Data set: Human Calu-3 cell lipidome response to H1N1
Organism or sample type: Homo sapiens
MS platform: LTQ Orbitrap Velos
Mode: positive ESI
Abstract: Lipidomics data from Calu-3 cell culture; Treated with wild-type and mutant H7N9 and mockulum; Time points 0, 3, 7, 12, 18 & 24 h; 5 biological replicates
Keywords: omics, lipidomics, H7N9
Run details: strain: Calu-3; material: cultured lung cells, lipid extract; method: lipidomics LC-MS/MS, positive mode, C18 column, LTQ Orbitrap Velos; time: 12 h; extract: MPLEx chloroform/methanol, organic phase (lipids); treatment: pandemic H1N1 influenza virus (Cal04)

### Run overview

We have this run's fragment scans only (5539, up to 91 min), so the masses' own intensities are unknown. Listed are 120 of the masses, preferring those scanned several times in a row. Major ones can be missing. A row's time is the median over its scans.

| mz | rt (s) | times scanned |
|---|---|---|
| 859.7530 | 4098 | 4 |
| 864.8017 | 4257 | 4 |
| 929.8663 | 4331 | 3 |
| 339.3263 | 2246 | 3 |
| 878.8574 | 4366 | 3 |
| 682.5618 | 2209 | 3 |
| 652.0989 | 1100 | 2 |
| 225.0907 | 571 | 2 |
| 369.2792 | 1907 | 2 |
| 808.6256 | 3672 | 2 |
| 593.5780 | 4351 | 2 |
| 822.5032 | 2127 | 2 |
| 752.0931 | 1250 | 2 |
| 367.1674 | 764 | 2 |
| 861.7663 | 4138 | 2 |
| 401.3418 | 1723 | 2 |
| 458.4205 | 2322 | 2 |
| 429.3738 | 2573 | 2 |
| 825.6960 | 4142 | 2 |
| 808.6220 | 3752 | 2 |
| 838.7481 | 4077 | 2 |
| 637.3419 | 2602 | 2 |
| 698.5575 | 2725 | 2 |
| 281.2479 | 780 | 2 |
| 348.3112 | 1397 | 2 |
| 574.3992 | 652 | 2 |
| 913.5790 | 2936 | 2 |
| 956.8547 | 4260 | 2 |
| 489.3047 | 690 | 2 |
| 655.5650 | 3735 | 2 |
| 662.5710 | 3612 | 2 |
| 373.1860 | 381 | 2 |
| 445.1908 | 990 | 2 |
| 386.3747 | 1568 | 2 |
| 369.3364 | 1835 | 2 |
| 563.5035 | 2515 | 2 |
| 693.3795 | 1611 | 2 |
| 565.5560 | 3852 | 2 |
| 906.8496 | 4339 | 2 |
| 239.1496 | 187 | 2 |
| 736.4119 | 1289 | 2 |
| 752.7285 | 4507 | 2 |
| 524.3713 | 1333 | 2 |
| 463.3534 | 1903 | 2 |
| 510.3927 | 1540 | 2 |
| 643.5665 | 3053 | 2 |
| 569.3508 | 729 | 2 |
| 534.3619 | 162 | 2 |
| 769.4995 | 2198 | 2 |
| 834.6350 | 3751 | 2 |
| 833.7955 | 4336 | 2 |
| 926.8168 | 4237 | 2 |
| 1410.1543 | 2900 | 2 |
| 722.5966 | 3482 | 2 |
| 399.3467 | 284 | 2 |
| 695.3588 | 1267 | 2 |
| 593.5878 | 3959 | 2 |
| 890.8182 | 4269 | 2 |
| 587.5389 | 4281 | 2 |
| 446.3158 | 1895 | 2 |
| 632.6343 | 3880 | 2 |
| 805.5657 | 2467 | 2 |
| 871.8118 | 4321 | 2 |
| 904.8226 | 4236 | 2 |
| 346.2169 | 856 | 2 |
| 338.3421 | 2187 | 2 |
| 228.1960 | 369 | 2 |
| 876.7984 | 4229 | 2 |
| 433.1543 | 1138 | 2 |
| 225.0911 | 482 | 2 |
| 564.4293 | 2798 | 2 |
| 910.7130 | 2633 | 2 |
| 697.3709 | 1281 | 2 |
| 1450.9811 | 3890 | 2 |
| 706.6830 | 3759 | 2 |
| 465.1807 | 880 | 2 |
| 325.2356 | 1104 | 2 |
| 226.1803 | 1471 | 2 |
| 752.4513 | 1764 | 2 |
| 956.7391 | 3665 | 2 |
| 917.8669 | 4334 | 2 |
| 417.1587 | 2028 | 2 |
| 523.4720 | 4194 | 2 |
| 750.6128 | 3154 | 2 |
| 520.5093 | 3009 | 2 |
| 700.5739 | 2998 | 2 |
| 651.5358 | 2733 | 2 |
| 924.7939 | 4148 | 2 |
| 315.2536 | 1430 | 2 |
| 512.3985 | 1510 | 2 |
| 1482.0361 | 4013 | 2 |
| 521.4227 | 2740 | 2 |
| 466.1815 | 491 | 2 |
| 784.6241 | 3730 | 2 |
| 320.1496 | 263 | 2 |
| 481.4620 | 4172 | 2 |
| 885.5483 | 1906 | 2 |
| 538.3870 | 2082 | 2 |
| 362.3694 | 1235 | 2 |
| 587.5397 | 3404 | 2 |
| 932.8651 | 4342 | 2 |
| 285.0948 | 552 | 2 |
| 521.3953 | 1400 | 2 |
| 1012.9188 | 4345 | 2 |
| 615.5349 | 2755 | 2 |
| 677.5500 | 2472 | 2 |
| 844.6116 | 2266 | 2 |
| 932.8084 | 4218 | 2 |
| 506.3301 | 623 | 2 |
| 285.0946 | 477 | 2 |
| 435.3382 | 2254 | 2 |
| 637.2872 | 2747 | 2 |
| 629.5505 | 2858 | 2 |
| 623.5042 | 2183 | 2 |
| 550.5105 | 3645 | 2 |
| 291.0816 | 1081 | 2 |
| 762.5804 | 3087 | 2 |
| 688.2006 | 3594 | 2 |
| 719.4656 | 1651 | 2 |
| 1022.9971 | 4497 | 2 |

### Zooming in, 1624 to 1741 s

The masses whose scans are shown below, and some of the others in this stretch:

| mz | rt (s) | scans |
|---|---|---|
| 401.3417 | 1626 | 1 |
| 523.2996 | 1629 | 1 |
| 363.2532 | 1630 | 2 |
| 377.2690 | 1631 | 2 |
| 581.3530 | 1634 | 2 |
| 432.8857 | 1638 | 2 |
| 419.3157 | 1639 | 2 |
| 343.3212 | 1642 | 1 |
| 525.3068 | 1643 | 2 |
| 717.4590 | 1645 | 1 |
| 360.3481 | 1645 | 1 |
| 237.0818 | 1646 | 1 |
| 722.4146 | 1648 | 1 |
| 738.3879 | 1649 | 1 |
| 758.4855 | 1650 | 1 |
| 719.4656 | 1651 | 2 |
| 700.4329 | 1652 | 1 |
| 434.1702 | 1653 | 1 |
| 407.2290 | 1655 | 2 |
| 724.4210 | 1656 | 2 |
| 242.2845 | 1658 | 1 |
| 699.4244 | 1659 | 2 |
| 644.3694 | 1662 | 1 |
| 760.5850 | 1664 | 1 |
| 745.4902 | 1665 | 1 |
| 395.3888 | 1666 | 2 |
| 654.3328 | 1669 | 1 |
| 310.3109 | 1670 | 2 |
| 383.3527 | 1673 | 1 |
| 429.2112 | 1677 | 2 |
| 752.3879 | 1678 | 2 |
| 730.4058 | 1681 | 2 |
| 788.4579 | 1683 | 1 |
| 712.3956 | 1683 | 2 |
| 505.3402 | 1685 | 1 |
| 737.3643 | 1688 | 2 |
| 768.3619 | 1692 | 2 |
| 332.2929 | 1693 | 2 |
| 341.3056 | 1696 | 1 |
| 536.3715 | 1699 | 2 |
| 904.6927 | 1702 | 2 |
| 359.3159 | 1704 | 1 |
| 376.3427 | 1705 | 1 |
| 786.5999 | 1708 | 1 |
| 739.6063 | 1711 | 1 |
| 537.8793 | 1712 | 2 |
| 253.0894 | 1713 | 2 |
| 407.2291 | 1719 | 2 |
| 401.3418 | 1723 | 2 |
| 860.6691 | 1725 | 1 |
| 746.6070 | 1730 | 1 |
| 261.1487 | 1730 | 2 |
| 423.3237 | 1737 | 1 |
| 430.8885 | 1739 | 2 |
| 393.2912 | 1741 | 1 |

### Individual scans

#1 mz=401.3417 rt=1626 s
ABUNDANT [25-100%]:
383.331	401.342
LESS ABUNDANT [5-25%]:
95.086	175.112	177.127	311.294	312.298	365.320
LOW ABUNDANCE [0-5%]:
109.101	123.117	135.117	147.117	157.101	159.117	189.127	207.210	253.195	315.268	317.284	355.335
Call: The ion is C27H45O2+. (p = 1.00). Class: Steroids and steroid derivatives.
Peak formulas, by exact mass:
95.086 C7H11+
175.112 C12H15O+
177.127 C12H17O+
311.294 C20H39O2+ (C7H6 lost)
365.320 C27H41+ (2 H2O lost)
383.331 C27H43O+ (H2O lost)
401.342 C27H45O2+ (precursor)

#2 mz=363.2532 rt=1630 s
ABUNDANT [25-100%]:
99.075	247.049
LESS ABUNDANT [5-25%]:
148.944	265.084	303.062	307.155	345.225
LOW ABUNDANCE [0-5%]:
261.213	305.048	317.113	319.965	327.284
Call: The ion is C22H35O4+. A better scan would help confirm this. Some main peaks are unassigned, so the spectrum may be mixed.

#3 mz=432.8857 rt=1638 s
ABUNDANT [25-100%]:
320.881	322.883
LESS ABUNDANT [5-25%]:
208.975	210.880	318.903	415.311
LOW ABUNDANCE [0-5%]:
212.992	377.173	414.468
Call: Reads as inorganic or metal-containing ion. A better scan would help confirm this. (p = 0.78)

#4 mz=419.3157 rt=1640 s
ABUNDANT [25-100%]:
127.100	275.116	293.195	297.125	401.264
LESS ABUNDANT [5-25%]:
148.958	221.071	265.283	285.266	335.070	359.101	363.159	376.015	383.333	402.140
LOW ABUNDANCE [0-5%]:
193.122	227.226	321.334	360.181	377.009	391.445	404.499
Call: The ion is C26H43O4+. A better scan would help confirm this. Some main peaks are unassigned, so the spectrum may be mixed.

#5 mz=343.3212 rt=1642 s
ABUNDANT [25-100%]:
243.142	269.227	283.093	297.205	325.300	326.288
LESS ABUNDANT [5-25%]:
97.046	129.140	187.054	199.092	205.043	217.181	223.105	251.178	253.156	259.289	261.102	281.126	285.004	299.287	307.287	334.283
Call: Best ion formula, uncertain: C21H43O3+. A better scan would help confirm this. Some main peaks are unassigned, so the spectrum may be mixed.

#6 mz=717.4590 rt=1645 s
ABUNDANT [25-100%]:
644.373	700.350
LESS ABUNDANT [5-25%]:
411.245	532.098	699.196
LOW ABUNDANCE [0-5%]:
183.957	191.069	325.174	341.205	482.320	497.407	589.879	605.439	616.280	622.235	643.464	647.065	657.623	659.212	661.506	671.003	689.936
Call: Best ion formula, uncertain: C42H61N4O6+. A better scan would help confirm this. Some main peaks are unassigned, so the spectrum may be mixed.

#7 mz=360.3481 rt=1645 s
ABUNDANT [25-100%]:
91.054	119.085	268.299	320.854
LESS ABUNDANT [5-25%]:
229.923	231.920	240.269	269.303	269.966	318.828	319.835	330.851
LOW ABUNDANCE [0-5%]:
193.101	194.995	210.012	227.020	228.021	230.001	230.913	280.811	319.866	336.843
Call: Best ion formula, uncertain: C21H46NO3+. A better scan would help confirm this. (p = 0.68).
Structure candidates for C21H42O3 [M+NH4]+, most likely first:
Propylene glycol monostearate, CCCCCCCCCCCCCCCCCC(=O)OCC(C)O 14%
none of these 86%
Peak formulas, by exact mass:
91.054 C7H7+
119.085 C9H11+
240.269 C16H34N+
268.299 C18H38N+ (C3H8O3 lost)

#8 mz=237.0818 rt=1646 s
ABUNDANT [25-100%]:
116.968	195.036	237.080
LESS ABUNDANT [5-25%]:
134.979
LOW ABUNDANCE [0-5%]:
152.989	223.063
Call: Reads as inorganic or metal-containing ion. (p = 0.93)

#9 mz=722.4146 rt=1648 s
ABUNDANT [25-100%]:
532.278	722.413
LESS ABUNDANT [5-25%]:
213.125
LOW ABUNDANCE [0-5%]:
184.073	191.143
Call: Tentatively Antioxidant TH-1790, Cc1cc(C(C)(C)C)c(O)c(C)c1Cn1c(=O)n(Cc2c(C)cc(C(C)(C)C)c(O)c2C)c(=O)n(Cc2c(C)cc(C(C)(C)C)c(O)c2C)c1=O (C42H57N3O6, [M+Na]+). (p = 0.57). Class: Benzene and substituted derivatives.
Structure candidates for C42H57N3O6 [M+Na]+, most likely first:
Antioxidant TH-1790, Cc1cc(C(C)(C)C)c(O)c(C)c1Cn1c(=O)n(Cc2c(C)cc(C(C)(C)C)c(O)c2C)c(=O)n(Cc2c(C)cc(C(C)(C)C)c(O)c2C)c1=O 57%
CCc1cc(Cn2c(=O)n(Cc3cc(CC)c(O)c(C(C)(C)C)c3)c(=O)n(Cc3cc(CC)c(O)c(C(C)(C)C)c3)c2=O)cc(C(C)(C)C)c1O 4%
CC(C)c1cc(Cn2c(=O)n(Cc3cc(C(C)C)c(O)c(C(C)C)c3)c(=O)n(Cc3cc(C(C)C)c(O)c(C(C)C)c3)c2=O)cc(C(C)C)c1O 4%
none of these 35%
Peak formulas, by exact mass:
191.143 C13H19O+
213.125 C13H18NaO+
532.278 C29H39N3NaO5+
722.413 C42H57N3NaO6+ (precursor)

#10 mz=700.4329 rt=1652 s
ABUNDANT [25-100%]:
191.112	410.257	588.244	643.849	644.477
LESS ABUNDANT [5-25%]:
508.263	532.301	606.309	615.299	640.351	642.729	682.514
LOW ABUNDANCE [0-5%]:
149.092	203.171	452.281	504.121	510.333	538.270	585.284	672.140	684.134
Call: Elutes with scan 9, and together they fit one molecule, C42H57N3O6, as [M+Na]+ there and [M+H]+ here. So this ion is probably C42H58N3O6+.

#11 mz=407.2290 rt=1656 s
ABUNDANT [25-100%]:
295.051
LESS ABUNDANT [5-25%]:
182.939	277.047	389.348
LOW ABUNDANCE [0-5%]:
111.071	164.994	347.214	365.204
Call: The ion is C20H39O4S2+. A better scan would help confirm this. Some main peaks are unassigned, so the spectrum may be mixed.

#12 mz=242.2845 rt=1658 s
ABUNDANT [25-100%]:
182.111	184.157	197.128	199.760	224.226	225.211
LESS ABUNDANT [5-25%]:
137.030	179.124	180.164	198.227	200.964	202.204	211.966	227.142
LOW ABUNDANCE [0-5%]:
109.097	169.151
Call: Best ion formula, uncertain: C16H36N+.

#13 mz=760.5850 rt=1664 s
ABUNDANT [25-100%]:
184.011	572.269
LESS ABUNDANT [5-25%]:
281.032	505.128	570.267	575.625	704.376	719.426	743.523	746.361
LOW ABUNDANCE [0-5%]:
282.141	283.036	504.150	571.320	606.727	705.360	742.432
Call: Best ion formula, uncertain: C42H83NO8P+. A better scan would help confirm this. Some main peaks are unassigned, so the spectrum may be mixed.

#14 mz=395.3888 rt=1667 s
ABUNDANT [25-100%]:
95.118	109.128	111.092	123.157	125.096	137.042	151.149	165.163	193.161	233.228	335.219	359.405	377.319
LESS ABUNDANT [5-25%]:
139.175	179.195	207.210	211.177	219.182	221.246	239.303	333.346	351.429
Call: The ion is C26H51O2+. A better scan would help confirm this. Some main peaks are unassigned, so the spectrum may be mixed.

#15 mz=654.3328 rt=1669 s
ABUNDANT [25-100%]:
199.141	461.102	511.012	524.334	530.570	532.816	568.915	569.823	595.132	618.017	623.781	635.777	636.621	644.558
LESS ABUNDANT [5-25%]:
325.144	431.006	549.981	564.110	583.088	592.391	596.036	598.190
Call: Best ion formula, uncertain: C33H54NO8P2+. A better scan would help confirm this.

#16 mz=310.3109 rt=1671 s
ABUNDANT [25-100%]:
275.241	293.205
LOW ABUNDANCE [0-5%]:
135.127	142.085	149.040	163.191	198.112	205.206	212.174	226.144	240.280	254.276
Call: Best ion formula, uncertain: C20H40NO+. Some main peaks are unassigned, so the spectrum may be mixed.

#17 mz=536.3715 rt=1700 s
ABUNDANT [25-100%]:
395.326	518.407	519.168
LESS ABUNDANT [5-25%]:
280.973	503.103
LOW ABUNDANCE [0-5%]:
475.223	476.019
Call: The ion is C27H55NO7P+. A better scan would help confirm this. Some main peaks are unassigned, so the spectrum may be mixed.

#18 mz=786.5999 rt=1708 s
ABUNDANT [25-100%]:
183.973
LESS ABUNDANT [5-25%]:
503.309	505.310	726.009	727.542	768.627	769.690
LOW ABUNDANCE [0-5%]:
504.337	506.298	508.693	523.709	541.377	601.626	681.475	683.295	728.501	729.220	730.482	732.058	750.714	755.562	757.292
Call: Best ion formula, uncertain: C44H85NO8P+. Some main peaks are unassigned, so the spectrum may be mixed.

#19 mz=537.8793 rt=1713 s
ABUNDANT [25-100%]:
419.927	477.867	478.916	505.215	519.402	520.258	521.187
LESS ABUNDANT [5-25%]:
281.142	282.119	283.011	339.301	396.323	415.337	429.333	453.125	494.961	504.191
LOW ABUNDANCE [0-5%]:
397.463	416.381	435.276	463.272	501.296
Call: Reads as inorganic or metal-containing ion. A better scan would help confirm this. (p = 0.78)

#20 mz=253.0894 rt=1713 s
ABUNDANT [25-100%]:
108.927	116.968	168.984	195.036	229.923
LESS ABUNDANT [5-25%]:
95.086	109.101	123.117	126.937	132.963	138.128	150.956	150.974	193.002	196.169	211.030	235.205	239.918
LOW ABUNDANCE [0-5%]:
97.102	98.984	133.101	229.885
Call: Low-mass fragments fit 123.117 C9H15+, 109.101 C8H13+, 95.086 C7H11+. Formula: undetermined. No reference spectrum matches.

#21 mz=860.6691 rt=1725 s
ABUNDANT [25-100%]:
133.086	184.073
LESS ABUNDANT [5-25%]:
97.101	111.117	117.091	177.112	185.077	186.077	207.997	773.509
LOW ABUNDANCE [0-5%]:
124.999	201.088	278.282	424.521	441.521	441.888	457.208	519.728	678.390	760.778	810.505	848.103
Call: Low-mass fragments fit 111.117 C8H15+, 97.101 C7H13+. Formula: undetermined. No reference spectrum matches.

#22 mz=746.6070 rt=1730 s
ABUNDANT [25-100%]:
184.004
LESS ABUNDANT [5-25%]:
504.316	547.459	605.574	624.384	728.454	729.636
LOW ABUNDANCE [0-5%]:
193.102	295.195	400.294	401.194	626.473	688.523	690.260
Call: Best ion formula, uncertain: C42H85NO7P+. A better scan would help confirm this.

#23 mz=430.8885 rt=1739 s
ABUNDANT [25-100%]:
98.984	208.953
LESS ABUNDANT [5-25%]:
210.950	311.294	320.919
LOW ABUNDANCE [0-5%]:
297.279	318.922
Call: Reads as inorganic or metal-containing ion. (p = 0.80)

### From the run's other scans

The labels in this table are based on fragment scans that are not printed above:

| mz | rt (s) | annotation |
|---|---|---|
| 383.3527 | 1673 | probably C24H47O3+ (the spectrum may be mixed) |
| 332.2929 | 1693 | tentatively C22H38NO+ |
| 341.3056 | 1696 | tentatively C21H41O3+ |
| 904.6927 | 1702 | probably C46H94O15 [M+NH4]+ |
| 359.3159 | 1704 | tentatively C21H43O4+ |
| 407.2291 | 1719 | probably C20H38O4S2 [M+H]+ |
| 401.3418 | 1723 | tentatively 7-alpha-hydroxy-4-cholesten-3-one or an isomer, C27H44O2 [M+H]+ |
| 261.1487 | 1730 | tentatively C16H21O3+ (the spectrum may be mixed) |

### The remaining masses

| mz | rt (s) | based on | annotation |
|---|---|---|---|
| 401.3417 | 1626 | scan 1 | C27H45O2+ |
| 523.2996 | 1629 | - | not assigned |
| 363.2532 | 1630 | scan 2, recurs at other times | probably C22H35O4+ (the spectrum may be mixed) (perhaps background, or a peak's tail) |
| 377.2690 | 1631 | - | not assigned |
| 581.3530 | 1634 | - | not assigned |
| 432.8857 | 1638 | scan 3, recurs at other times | probably an inorganic or metal-containing ion (perhaps background, or a peak's tail) |
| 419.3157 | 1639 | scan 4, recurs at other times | probably C26H43O4+ (the spectrum may be mixed) (perhaps background, or a peak's tail) |
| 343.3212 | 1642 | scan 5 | tentatively C21H43O3+ (the spectrum may be mixed) |
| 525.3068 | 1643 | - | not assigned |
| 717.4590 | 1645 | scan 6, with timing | probably [M+NH4]+ of the molecule that gives 722.4146 (tentatively Antioxidant TH-1790), usually a lab contaminant |
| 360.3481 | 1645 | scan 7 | tentatively C21H46NO3+ |
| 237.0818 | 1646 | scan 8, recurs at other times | probably an inorganic or metal-containing ion (perhaps background, or a peak's tail) |
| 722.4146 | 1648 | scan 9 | tentatively Antioxidant TH-1790, C42H57N3O6 [M+Na]+, usually a lab contaminant |
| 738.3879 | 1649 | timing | probably [M+K]+ of the molecule that gives 722.4146 (tentatively Antioxidant TH-1790), usually a lab contaminant |
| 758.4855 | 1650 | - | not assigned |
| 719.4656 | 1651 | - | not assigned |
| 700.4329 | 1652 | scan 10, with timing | probably [M+H]+ of the molecule that gives 722.4146 (tentatively Antioxidant TH-1790), usually a lab contaminant |
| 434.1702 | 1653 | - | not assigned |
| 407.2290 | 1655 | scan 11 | probably C20H39O4S2+ (the spectrum may be mixed) |
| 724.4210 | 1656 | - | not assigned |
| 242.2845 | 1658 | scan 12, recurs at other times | tentatively C16H36N+ (perhaps background, or a peak's tail) |
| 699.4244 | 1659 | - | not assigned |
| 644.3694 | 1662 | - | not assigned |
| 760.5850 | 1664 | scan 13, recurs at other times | tentatively C42H83NO8P+ (the spectrum may be mixed) (perhaps background, or a peak's tail) |
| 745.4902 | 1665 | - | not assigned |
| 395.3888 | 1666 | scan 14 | probably C26H51O2+ (the spectrum may be mixed) |
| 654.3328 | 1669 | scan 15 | tentatively C33H54NO8P2+ |
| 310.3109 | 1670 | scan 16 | tentatively C20H40NO+ (the spectrum may be mixed) |
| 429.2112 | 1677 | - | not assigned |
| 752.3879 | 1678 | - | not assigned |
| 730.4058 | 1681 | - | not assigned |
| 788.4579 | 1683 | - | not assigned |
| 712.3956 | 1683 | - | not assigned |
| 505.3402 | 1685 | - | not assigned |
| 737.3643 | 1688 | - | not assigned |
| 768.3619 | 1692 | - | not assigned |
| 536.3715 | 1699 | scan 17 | probably C27H55NO7P+ (the spectrum may be mixed) |
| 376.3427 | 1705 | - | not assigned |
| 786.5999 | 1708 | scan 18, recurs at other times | tentatively C44H85NO8P+ (the spectrum may be mixed) (perhaps background, or a peak's tail) |
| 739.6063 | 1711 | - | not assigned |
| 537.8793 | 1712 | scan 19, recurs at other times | probably an inorganic or metal-containing ion (perhaps background, or a peak's tail) |
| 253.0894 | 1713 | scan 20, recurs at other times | not assigned (perhaps background, or a peak's tail) |
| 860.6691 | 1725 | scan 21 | not assigned |
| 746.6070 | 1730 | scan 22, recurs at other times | tentatively C42H85NO7P+ (perhaps background, or a peak's tail) |
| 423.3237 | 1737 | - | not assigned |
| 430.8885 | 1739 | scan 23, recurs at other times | probably an inorganic or metal-containing ion (perhaps background, or a peak's tail) |
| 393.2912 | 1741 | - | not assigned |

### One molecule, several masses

- At 1648 s, 4 masses probably come from one molecule, tentatively Antioxidant TH-1790 (C42H57N3O6), usually a lab contaminant: 722.4146 [M+Na]+, 700.4329 [M+H]+, 717.4590 [M+NH4]+ and 738.3879 [M+K]+.